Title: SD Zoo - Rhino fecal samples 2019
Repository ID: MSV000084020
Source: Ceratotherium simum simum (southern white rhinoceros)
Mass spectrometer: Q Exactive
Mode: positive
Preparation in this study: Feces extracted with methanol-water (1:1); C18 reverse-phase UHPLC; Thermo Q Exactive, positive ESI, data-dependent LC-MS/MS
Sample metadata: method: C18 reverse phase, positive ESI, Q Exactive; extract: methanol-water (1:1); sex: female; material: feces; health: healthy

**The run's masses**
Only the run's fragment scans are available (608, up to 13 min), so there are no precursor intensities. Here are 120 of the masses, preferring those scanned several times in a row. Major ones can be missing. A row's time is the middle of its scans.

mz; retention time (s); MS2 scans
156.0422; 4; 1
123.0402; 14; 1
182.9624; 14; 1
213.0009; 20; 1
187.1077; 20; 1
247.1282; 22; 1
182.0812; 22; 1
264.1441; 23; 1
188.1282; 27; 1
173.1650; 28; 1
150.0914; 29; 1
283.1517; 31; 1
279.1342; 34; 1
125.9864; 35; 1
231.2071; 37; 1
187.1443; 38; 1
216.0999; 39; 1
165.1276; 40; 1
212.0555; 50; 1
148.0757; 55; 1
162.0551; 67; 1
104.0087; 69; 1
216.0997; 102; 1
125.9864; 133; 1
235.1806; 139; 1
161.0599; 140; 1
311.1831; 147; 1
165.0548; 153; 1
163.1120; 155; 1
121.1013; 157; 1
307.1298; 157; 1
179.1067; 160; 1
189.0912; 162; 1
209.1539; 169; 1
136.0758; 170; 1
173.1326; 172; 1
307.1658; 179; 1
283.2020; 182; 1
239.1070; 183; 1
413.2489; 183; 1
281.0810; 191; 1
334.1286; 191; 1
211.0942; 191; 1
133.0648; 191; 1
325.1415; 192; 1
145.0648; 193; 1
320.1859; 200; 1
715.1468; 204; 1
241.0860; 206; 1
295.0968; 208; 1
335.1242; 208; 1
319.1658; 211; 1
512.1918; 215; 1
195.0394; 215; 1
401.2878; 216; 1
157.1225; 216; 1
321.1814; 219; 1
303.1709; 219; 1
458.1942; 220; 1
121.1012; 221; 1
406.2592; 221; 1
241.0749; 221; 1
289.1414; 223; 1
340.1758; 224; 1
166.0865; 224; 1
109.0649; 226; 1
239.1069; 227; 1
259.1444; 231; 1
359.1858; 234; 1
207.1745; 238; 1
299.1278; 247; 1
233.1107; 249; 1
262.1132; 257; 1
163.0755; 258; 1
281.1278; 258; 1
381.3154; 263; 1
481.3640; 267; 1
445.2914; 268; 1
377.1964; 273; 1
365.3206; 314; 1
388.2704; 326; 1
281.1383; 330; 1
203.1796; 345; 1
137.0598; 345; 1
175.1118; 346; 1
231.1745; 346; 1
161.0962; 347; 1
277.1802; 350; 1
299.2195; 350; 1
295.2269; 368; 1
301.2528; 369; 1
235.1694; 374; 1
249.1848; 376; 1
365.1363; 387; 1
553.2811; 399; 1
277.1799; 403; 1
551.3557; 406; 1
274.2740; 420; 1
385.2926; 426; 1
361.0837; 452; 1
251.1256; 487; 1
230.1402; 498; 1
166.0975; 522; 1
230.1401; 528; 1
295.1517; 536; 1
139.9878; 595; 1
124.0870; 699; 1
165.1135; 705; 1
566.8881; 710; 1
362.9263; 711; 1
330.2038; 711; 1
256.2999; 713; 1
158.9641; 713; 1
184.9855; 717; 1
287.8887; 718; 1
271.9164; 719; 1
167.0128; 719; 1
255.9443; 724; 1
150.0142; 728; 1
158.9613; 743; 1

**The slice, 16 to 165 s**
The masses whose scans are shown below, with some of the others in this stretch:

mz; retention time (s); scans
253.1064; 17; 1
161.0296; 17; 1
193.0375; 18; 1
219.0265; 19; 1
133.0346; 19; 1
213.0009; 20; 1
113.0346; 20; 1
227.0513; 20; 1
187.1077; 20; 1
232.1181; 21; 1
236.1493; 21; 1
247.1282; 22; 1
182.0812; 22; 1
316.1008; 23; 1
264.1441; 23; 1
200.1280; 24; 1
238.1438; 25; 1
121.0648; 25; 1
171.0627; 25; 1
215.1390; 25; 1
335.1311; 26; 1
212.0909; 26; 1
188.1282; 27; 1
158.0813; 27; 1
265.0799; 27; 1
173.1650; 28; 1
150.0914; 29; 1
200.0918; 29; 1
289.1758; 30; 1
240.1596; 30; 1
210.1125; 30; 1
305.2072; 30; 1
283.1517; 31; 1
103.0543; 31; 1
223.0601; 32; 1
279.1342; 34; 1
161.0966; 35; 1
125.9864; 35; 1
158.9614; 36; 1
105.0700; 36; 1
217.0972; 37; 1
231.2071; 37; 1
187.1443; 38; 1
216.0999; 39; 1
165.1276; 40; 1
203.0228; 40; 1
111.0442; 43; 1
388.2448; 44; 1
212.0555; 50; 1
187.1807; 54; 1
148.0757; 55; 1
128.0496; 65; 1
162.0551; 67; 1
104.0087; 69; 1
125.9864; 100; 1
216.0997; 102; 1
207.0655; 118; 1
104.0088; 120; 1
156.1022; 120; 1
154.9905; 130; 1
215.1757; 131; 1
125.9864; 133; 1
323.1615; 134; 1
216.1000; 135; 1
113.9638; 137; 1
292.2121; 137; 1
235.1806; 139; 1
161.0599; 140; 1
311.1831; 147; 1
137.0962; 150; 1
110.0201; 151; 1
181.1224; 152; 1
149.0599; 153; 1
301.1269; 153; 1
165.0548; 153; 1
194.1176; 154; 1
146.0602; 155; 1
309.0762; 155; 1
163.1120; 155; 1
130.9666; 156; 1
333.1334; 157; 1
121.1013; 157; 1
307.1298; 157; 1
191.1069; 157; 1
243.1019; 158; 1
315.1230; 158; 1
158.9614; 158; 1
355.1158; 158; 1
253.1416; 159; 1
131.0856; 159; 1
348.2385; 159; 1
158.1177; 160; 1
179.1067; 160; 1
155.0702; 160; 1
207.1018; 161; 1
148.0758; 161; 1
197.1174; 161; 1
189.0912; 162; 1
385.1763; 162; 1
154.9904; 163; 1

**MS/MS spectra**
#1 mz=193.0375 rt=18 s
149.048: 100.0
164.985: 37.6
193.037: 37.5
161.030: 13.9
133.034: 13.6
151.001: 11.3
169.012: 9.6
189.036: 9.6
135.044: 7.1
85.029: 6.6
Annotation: C7H10KN2O2+; most likely C7H10N2O2 as [M+K]+. No structure assigned. This ion alone may not settle the call. Confidence 0.92.
Peak assignments:
  m/z 193.037 precursor
  m/z 149.048 C6H10KN2+ (CO2 lost)
  m/z 85.029 C4H5O2+ (C3H5KN2 lost)

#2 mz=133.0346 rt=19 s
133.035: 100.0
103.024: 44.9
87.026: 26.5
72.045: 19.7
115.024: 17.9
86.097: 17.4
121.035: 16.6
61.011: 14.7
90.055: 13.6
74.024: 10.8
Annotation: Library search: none. Formula: undetermined. Neutral losses: H2O to 115.024, CH2O to 103.024.

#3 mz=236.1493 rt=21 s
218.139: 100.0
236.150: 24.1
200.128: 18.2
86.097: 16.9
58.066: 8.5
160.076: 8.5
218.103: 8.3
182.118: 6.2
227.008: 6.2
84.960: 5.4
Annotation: C10H22NO5+; most likely C10H21NO5 as [M+H]+. No structure assigned. Confidence 0.98. Likely class: Organooxygen compounds.
Peak assignments:
  m/z 236.150 precursor
  m/z 218.139 C10H20NO4+ (H2O lost)
  m/z 200.128 C10H18NO3+ (2 H2O lost)
  m/z 182.118 C10H16NO2+ (3 H2O lost)
  m/z 86.097 C5H12N+ (C5H10O5 lost)
  m/z 58.066 C3H8N+ (C7H14O5 lost)

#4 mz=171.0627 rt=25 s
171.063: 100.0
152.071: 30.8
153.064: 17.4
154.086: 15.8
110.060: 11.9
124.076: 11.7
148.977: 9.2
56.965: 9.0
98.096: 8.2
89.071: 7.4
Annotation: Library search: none. Formula: undetermined. Small ions: 89.071 C3H9N2O+.

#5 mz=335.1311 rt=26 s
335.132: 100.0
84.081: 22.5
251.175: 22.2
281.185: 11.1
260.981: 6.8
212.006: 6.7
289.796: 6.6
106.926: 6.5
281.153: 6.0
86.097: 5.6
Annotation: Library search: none. Formula: undetermined. Small ions: 86.097 C5H12N+, 84.081 C5H10N+. Often a marker: 86.097 (leucine or isoleucine immonium), 84.081 (lysine or pipecolate immonium); isomers are possible.

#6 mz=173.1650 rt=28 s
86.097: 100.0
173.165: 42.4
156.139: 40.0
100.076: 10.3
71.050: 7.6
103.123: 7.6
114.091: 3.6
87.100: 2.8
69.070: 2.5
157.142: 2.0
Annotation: C9H21N2O+; most likely C9H20N2O as [M+H]+. No structure assigned. Confidence 0.99. Likely class: Carboximidic acids and derivatives.
Peak assignments:
  m/z 173.165 precursor
  m/z 156.139 C9H18NO+ (NH3 lost)
  m/z 103.123 C5H15N2+ (C4H6O lost)
  m/z 100.076 C5H10NO+ (C4H11N lost)
  m/z 86.097 C5H12N+ (C4H9NO lost)
  m/z 71.050 C4H7O+ (C5H14N2 lost)
Structure candidates for C9H20N2O [M+H]+, most likely first:
  N-(5-aminopentyl)butanamide, CCCC(=O)NCCCCCN (in silico), p=0.11
  N-(5-aminopentyl)-2-methylpropanamide, CC(C)C(=O)NCCCCCN, p=0.05
  none of these, p=0.84

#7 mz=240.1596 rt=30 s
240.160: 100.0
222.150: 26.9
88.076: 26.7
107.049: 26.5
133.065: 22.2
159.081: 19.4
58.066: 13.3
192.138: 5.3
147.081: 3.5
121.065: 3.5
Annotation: C13H22NO3+; most likely C13H21NO3 as [M+H]+. No structure assigned. Confidence 0.99.
Peak assignments:
  m/z 240.160 precursor
  m/z 222.150 C13H20NO2+ (H2O lost)
  m/z 192.138 C12H18NO+ (CH4O2 lost)
  m/z 159.081 C11H11O+
  m/z 147.081 C10H11O+
  m/z 121.065 C8H9O+ (C5H13NO2 lost)
  m/z 107.049 C7H7O+ (C6H15NO2 lost)
  m/z 88.076 C4H10NO+ (C9H12O2 lost)
  m/z 58.066 C3H8N+ (C10H14O3 lost)

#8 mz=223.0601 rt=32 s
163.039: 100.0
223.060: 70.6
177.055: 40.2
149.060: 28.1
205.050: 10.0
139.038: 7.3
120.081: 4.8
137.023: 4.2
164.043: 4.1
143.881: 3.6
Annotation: C11H11O5+; most likely C11H10O5 as [M+H]+. No structure assigned. Confidence 0.84.
Peak assignments:
  m/z 223.060 precursor
  m/z 205.050 C11H9O4+ (H2O lost)
  m/z 177.055 C10H9O3+ (CH2O2 lost)
  m/z 163.039 C9H7O3+ (C2H4O2 lost)
  m/z 149.060 C9H9O2+ (C2H2O3 lost)
  m/z 139.038 C7H7O3+ (C4H4O2 lost)
  m/z 137.023 C7H5O3+ (C4H6O2 lost)

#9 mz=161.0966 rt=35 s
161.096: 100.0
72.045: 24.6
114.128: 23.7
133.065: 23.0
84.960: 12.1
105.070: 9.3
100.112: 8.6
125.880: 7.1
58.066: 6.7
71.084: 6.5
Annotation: Composition C11H13O+; not identified further. A better scan would help confirm this.

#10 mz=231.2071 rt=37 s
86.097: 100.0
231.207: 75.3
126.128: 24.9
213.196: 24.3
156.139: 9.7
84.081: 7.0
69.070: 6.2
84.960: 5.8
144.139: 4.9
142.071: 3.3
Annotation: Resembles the [M+H]+ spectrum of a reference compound (CC(=O)NCCCCCNC(C)CO, m/z 203.1754); the precursor differs by +C2H4. (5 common, 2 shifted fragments) Likely C12H26N2O2, observed as [M+H]+. Treat the relationship as a lead only.
Peak assignments:
  m/z 231.207 precursor
  m/z 213.196 C12H25N2O+ (H2O lost)
  m/z 156.139 C9H18NO+ (C3H9NO lost)
  m/z 144.139 C8H18NO+ (C4H9NO lost)
  m/z 126.128 C8H16N+ (C4H11NO2 lost)
  m/z 86.097 C5H12N+ (C7H15NO2 lost)
  m/z 84.081 C5H10N+ (C7H17NO2 lost)
  m/z 69.070 C5H9+ (C7H18N2O2 lost)

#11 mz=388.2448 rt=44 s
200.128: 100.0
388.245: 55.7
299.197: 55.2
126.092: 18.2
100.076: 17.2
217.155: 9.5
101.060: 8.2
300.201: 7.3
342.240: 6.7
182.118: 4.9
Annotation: C18H34N3O6+ fits the precursor's mass; [M+H]+ of C18H33N3O6. Structure not assigned.
Peak assignments:
  m/z 388.245 precursor
  m/z 342.240 C17H32N3O4+ (CH2O2 lost)
  m/z 299.197 C15H27N2O4+ (C3H7NO2 lost)
  m/z 217.155 C10H21N2O3+ (C8H13NO3 lost)
  m/z 200.128 C10H18NO3+ (C8H16N2O3 lost)
  m/z 182.118 C10H16NO2+
  m/z 126.092 C7H12NO+
  m/z 101.060 C5H9O2+
  m/z 100.076 C5H10NO+

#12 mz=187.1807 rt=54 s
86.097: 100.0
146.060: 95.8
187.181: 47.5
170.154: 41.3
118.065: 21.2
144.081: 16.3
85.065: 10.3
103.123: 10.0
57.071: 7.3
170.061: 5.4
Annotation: C10H23N2O+; most likely C10H22N2O as [M+H]+. No structure assigned. Confidence 0.99. Likely class: Carboximidic acids and derivatives.
Peak assignments:
  m/z 187.181 precursor
  m/z 170.154 C10H20NO+ (NH3 lost)
  m/z 103.123 C5H15N2+ (C5H8O lost)
  m/z 86.097 C5H12N+ (C5H11NO lost)
  m/z 85.065 C5H9O+ (C5H14N2 lost)
  m/z 57.071 C4H9+ (C6H14N2O lost)
Structure candidates for C10H22N2O [M+H]+, most likely first:
  C5:0 Cadaverine, CCCCC(=O)NCCCCCN (in silico), p=0.08
  N-(5-aminopentyl)-3-methylbutanamide, CC(C)CC(=O)NCCCCCN (in silico), p=0.04
  none of these, p=0.88

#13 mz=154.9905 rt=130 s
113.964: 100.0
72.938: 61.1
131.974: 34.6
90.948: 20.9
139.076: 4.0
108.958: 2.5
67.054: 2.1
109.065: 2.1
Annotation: Likely inorganic or metal-containing ion. Confidence 0.80.

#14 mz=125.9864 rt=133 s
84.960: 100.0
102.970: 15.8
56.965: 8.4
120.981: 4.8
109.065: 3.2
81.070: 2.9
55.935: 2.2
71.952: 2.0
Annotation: Likely calcium adduct ion: CaC3H4NO2+. Confidence 0.65.

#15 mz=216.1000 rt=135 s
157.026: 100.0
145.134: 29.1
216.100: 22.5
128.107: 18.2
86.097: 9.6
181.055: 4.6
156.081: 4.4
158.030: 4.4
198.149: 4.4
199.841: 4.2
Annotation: Ion formula probably C11H15NNaO2+. A better scan would help confirm this. Confidence 0.80.
Peak assignments:
  m/z 216.100 precursor
  m/z 157.026 C8H6NaO2+ (C3H9N lost)
  m/z 156.081 C11H10N+
  m/z 128.107 C7H14NO+ (C4HNaO lost)
  m/z 86.097 C5H12N+ (C6H3NaO2 lost)

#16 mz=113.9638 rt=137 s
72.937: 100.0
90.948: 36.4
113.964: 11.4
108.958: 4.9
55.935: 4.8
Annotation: Likely inorganic or metal-containing ion. Confidence 0.80.

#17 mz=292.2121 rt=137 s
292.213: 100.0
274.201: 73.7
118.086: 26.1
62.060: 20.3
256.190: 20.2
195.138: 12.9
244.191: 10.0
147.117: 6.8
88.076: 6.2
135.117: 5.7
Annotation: Formula only (level 4): C14H29NO5, [M+H]+.
Peak assignments:
  m/z 292.213 precursor
  m/z 274.201 C14H28NO4+ (H2O lost)
  m/z 256.190 C14H26NO3+ (2 H2O lost)
  m/z 244.191 C13H26NO3+ (CH4O2 lost)
  m/z 195.138 C12H19O2+
  m/z 147.117 C11H15+
  m/z 135.117 C10H15+
  m/z 118.086 C5H12NO2+ (C9H18O3 lost)
  m/z 88.076 C4H10NO+
  m/z 62.060 C2H8NO+

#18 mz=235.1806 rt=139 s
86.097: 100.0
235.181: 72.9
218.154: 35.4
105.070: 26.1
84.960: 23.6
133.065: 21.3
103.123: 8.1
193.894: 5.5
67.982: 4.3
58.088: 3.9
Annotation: C14H23N2O+; most likely C14H22N2O as [M+H]+. No structure assigned. Confidence 0.96.
Peak assignments:
  m/z 235.181 precursor
  m/z 218.154 C14H20NO+ (NH3 lost)
  m/z 133.065 C9H9O+ (C5H14N2 lost)
  m/z 105.070 C8H9+ (C6H14N2O lost)
  m/z 103.123 C5H15N2+ (C9H8O lost)
  m/z 86.097 C5H12N+ (C9H11NO lost)
Structure candidates for C14H22N2O [M+H]+, most likely first:
  N-(5-aminopentyl)-3-phenylpropanamide, NCCCCCNC(=O)CCc1ccccc1 (in silico), p=0.13
  N-(5-aminopentyl)-2-(4-methylphenyl)acetamide, Cc1ccc(CC(=O)NCCCCCN)cc1, p=0.04
  none of these, p=0.83

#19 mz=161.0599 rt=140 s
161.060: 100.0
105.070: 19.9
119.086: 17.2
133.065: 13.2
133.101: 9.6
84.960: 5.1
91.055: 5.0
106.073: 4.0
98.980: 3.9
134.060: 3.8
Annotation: Composition C10H9O2+; not identified further. A better scan would help confirm this.

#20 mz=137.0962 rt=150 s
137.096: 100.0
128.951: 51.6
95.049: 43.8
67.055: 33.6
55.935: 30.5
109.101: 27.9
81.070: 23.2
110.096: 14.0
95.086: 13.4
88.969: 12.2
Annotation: Composition C9H13O+; not identified further. Confidence 1.00.
Peak assignments:
  m/z 137.096 precursor
  m/z 109.101 C8H13+ (CO lost)
  m/z 95.086 C7H11+ (C2H2O lost)
  m/z 95.049 C6H7O+ (C3H6 lost)
  m/z 81.070 C6H9+ (C3H4O lost)
  m/z 67.055 C5H7+ (C4H6O lost)

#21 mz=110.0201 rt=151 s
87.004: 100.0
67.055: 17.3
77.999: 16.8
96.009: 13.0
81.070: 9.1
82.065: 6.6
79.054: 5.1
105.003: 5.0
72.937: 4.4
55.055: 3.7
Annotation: Likely inorganic or metal-containing ion. A better scan would help confirm this. Confidence 0.90.

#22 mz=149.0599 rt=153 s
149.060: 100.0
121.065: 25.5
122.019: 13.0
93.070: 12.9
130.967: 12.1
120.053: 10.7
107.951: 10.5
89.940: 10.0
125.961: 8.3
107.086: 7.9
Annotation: Composition C9H9O2+; not identified further.

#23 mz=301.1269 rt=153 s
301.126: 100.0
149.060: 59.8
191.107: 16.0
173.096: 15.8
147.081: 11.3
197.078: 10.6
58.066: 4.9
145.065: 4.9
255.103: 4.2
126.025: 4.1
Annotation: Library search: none. Formula: undetermined. Small ions: 145.065 C10H9O+, 58.066 C3H8N+.

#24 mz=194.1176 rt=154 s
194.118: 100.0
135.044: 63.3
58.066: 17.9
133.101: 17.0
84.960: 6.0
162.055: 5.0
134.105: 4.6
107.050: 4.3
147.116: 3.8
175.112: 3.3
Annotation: [M]+ of C11H16NO2; best candidate, uncertain: (4-carboxyphenyl)methyl-trimethylazanium, C[N+](C)(C)Cc1ccc(C(=O)O)cc1. Confidence 0.54.
Peak assignments:
  m/z 194.118 precursor
  m/z 135.044 C8H7O2+ (C3H9N lost)
  m/z 133.101 C10H13+ (CH3NO2 lost)
  m/z 107.050 C7H7O+ (C4H9NO lost)
  m/z 58.066 C3H8N+ (C8H8O2 lost)
Structure candidates for C11H16NO2 [M]+, most likely first:
  (4-carboxyphenyl)methyl-trimethylazanium, C[N+](C)(C)Cc1ccc(C(=O)O)cc1, p=0.54
  (3-carboxyphenyl)methyl-trimethylazanium, C[N+](C)(C)Cc1cccc(C(=O)O)c1, p=0.06
  none of these, p=0.40

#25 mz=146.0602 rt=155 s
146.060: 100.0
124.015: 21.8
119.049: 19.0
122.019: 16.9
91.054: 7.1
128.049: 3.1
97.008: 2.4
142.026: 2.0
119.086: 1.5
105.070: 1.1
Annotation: Composition C9H8NO+; not identified further.

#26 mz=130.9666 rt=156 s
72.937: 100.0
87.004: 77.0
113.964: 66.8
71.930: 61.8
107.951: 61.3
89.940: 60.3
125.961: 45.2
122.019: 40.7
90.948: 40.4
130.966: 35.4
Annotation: Likely iron adduct ion: FeC2H5NO2+. Confidence 0.97.

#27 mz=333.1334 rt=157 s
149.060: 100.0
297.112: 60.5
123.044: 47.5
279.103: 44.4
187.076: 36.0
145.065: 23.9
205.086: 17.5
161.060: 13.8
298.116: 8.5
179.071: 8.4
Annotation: Composition C18H21O6+; not identified further. Confidence 1.00.
Peak assignments:
  m/z 297.112 C18H17O4+ (2 H2O lost)
  m/z 279.103 C18H15O3+ (3 H2O lost)
  m/z 205.086 C12H13O3+ (C6H8O3 lost)
  m/z 187.076 C12H11O2+ (C6H10O4 lost)
  m/z 179.071 C10H11O3+ (C8H10O3 lost)
  m/z 161.060 C10H9O2+ (C8H12O4 lost)
  m/z 149.060 C9H9O2+ (C9H12O4 lost)
  m/z 145.065 C10H9O+ (C8H12O5 lost)
  m/z 123.044 C7H7O2+

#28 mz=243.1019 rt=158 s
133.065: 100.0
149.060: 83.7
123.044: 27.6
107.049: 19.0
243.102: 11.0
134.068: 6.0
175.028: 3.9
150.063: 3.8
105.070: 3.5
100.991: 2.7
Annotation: Likely Equol, Oc1ccc(C2COc3cc(O)ccc3C2)cc1 (C15H14O3, [M+H]+). Confidence 0.80. Likely class: Isoflavonoids.
Peak assignments:
  m/z 243.102 precursor
  m/z 149.060 C9H9O2+ (*C1COc2cc(O)ccc2C1)
  m/z 133.065 C9H9O+ (C6H6O2 lost)
  m/z 123.044 C7H7O2+ (C8H8O lost)
  m/z 107.049 C7H7O+ hydroxybenzyl
Structure candidates for C15H14O3 [M+H]+, most likely first:
  Equol, Oc1ccc(C2COc3cc(O)ccc3C2)cc1, p=0.80
  7,4'-Dihydroxyflavan, Oc1ccc(C2CCc3ccc(O)cc3O2)cc1, p=0.04
  none of these, p=0.16

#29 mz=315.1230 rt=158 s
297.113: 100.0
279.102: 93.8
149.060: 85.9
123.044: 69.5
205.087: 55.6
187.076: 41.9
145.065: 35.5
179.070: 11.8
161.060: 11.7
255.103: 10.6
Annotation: C18H19O5+; most likely C18H18O5 as [M+H]+. No structure assigned. Confidence 0.79.
Peak assignments:
  m/z 297.113 C18H17O4+ (H2O lost)
  m/z 279.102 C18H15O3+ (2 H2O lost)
  m/z 255.103 C16H15O3+ (C2H4O2 lost)
  m/z 205.087 C12H13O3+ (C6H6O2 lost)
  m/z 187.076 C12H11O2+ (C6H8O3 lost)
  m/z 179.070 C10H11O3+ (C8H8O2 lost)
  m/z 161.060 C10H9O2+ (C8H10O3 lost)
  m/z 149.060 C9H9O2+ (C9H10O3 lost)
  m/z 145.065 C10H9O+ (C8H10O4 lost)
  m/z 123.044 C7H7O2+ (C11H12O3 lost)
Structure candidates for C18H18O5 [M+H]+, most likely first:
  4-Hydroxyenterolactone, O=C1OCC(Cc2cccc(O)c2)C1Cc1ccc(O)c(O)c1, p=0.14
  4'-Hydroxyenterolactone, O=C1OCC(Cc2ccc(O)c(O)c2)C1Cc1cccc(O)c1, p=0.11
  5-Hydroxyenterolactone, O=C1OCC(Cc2cccc(O)c2)C1Cc1cc(O)cc(O)c1, p=0.05
  2'-Hydroxyenterolactone, O=C1OCC(Cc2cccc(O)c2O)C1Cc1cccc(O)c1, p=0.05
  2-Hydroxyenterolactone, O=C1OCC(Cc2cccc(O)c2)C1Cc1cccc(O)c1O, p=0.04
  none of these, p=0.61

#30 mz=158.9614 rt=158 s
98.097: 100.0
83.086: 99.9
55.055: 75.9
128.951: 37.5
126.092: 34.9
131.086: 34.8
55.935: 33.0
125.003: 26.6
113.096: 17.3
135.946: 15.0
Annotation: Likely salt cluster ion. A better scan would help confirm this. Confidence 0.78.

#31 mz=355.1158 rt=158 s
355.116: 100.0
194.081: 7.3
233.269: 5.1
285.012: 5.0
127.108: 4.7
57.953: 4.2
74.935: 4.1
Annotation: Composition C18H20NaO6+; not identified further. This ion alone may not settle the call.

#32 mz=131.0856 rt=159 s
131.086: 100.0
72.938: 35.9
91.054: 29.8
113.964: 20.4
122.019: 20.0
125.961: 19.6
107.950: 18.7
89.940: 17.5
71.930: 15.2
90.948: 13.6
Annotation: Ion formula probably C10H11+. Much of the strong signal is not assigned to this ion.

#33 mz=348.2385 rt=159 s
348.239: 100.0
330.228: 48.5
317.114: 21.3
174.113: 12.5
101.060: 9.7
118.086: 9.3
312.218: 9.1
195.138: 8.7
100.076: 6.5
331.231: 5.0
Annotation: C17H34NO6+; most likely C17H33NO6 as [M+H]+. No structure assigned. Confidence 0.84. Likely class: Fatty Acyls.
Peak assignments:
  m/z 348.239 precursor
  m/z 330.228 C17H32NO5+ (H2O lost)
  m/z 312.218 C17H30NO4+ (2 H2O lost)
  m/z 174.113 C8H16NO3+ (C9H18O3 lost)
  m/z 118.086 C5H12NO2+
  m/z 101.060 C5H9O2+
  m/z 100.076 C5H10NO+

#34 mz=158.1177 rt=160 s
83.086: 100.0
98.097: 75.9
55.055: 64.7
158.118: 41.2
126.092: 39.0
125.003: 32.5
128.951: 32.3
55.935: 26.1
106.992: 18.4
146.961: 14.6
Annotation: C8H16NO2+; most likely C8H15NO2 as [M+H]+. No structure assigned. Confidence 0.83.
Peak assignments:
  m/z 158.118 precursor
  m/z 126.092 C7H12NO+ (CH4O lost)
  m/z 98.097 C6H12N+ (C2H4O2 lost)
  m/z 83.086 C6H11+ (C2H5NO2 lost)
  m/z 55.055 C4H7+ (C4H9NO2 lost)

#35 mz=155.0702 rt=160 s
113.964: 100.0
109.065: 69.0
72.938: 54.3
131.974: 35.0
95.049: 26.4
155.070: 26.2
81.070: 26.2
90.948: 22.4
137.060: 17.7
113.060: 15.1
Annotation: Composition C8H11O3+; not identified further. Much of the strong signal is not assigned to this ion.

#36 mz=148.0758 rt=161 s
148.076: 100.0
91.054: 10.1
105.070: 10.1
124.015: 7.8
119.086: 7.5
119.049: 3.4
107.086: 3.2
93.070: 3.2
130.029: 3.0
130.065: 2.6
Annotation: Composition C9H10NO+; not identified further.

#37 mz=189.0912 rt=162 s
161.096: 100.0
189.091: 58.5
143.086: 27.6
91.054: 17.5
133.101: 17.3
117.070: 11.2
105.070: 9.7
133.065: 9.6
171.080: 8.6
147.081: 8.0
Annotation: Composition C12H13O2+; not identified further. Confidence 1.00.
Peak assignments:
  m/z 189.091 precursor
  m/z 171.080 C12H11O+ (H2O lost)
  m/z 161.096 C11H13O+ (CO lost)
  m/z 147.081 C10H11O+ (C2H2O lost)
  m/z 143.086 C11H11+ (CH2O2 lost)
  m/z 133.101 C10H13+ (C2O2 lost)
  m/z 133.065 C9H9O+ (C3H4O lost)
  m/z 117.070 C9H9+ (C3H4O2 lost)
  m/z 105.070 C8H9+ (C4H4O2 lost)
  m/z 91.054 C7H7+ (C5H6O2 lost)

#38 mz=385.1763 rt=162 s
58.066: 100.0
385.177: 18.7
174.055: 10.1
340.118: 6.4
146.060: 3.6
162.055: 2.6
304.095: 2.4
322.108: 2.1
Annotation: Ion formula probably C21H25N2O5+. Confidence 0.79.
Peak assignments:
  m/z 385.177 precursor
  m/z 340.118 C19H18NO5+ (C2H7N lost)
  m/z 174.055 C10H8NO2+
  m/z 58.066 C3H8N+

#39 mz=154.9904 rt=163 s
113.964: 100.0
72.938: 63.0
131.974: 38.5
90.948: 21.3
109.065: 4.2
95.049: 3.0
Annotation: Likely inorganic or metal-containing ion. Confidence 0.80.

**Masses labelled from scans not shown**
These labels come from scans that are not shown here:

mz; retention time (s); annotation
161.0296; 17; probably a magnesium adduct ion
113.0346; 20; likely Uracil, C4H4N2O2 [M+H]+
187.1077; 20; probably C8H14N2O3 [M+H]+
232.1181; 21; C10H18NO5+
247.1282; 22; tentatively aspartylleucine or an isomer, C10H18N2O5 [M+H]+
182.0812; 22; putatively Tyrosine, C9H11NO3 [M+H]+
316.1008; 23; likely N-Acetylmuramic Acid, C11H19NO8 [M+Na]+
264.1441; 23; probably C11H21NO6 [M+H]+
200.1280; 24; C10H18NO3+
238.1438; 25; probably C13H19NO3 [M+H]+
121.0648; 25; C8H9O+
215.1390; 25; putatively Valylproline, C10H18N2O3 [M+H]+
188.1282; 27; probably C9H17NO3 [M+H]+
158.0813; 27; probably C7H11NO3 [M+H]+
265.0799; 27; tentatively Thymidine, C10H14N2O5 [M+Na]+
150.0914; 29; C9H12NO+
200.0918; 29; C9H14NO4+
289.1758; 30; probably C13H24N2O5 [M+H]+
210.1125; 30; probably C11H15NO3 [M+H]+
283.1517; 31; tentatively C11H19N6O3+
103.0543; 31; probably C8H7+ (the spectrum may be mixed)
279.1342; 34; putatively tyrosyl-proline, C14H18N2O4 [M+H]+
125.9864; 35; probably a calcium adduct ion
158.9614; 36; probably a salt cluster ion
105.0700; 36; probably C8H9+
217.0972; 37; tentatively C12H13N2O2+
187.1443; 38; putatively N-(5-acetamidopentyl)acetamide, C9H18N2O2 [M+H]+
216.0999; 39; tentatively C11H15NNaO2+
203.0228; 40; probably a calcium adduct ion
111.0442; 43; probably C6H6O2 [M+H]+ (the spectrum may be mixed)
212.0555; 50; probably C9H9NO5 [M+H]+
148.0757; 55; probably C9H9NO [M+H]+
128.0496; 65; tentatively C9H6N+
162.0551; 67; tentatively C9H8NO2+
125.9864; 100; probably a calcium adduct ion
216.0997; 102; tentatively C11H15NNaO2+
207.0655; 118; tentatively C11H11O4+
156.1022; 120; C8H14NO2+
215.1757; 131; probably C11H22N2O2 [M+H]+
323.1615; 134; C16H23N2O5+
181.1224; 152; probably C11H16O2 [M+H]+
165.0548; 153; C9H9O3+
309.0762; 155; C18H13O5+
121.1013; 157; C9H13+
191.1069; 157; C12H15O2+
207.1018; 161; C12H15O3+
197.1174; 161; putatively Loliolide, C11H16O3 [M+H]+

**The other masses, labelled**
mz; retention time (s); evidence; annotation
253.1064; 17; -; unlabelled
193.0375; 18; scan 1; probably C7H10N2O2 [M+K]+
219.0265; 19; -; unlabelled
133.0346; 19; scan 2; unlabelled
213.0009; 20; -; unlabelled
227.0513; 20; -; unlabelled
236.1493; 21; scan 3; probably C10H21NO5 [M+H]+
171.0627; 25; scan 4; unlabelled
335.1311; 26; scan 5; unlabelled
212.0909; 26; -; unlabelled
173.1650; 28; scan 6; probably C9H20N2O [M+H]+
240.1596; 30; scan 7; probably C13H21NO3 [M+H]+
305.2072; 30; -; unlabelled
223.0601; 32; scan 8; probably C11H10O5 [M+H]+
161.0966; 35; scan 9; probably C11H13O+
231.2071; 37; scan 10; probably C12H26N2O2 [M+H]+
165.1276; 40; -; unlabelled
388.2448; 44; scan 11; probably C18H33N3O6 [M+H]+
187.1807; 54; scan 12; probably C10H22N2O [M+H]+
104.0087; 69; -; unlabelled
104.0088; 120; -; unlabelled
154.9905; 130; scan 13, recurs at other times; probably an inorganic or metal-containing ion (perhaps background, or a peak's tail)
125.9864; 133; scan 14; probably a calcium adduct ion
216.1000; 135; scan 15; tentatively C11H15NNaO2+
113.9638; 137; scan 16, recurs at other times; probably an inorganic or metal-containing ion (perhaps background, or a peak's tail)
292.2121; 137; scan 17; probably C14H29NO5 [M+H]+
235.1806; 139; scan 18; probably C14H22N2O [M+H]+
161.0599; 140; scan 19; probably C10H9O2+
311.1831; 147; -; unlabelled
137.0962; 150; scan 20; C9H13O+
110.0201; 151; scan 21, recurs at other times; probably an inorganic or metal-containing ion (perhaps background, or a peak's tail)
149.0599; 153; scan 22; probably C9H9O2+
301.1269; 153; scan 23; unlabelled
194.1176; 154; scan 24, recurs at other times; tentatively (4-carboxyphenyl)methyl-trimethylazanium, C11H16NO2 [M]+, usually a lab contaminant (perhaps background, or a peak's tail)
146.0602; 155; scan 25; probably C9H8NO+
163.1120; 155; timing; probably [M+H-H2O]+ of the molecule that gives 181.1224 (C11H16O2)
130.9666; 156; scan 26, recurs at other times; probably an iron adduct ion (perhaps background, or a peak's tail)
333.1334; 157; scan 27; C18H21O6+
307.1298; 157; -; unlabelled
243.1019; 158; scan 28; likely Equol, C15H14O3 [M+H]+
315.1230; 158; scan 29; probably C18H18O5 [M+H]+
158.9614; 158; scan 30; probably a salt cluster ion
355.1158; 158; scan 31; probably C18H20NaO6+
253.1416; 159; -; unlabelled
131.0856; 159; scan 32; tentatively C10H11+ (the spectrum may be mixed)
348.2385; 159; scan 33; probably C17H33NO6 [M+H]+
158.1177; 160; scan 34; probably C8H15NO2 [M+H]+
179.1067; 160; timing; probably [M+H-H2O]+ of the molecule that gives 197.1174 (putatively Loliolide)
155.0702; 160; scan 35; probably C8H11O3+ (the spectrum may be mixed)
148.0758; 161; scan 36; probably C9H10NO+
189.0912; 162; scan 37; C12H13O2+
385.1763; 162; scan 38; tentatively C21H25N2O5+
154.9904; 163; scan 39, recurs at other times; probably an inorganic or metal-containing ion (perhaps background, or a peak's tail)

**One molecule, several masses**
- At 152 s, 2 masses probably come from one molecule, C11H16O2: 181.1224 [M+H]+ and 163.1120 [M+H-H2O]+.
- At 161 s, 2 masses probably come from one molecule, putatively Loliolide (C11H16O3): 197.1174 [M+H]+ and 179.1067 [M+H-H2O]+.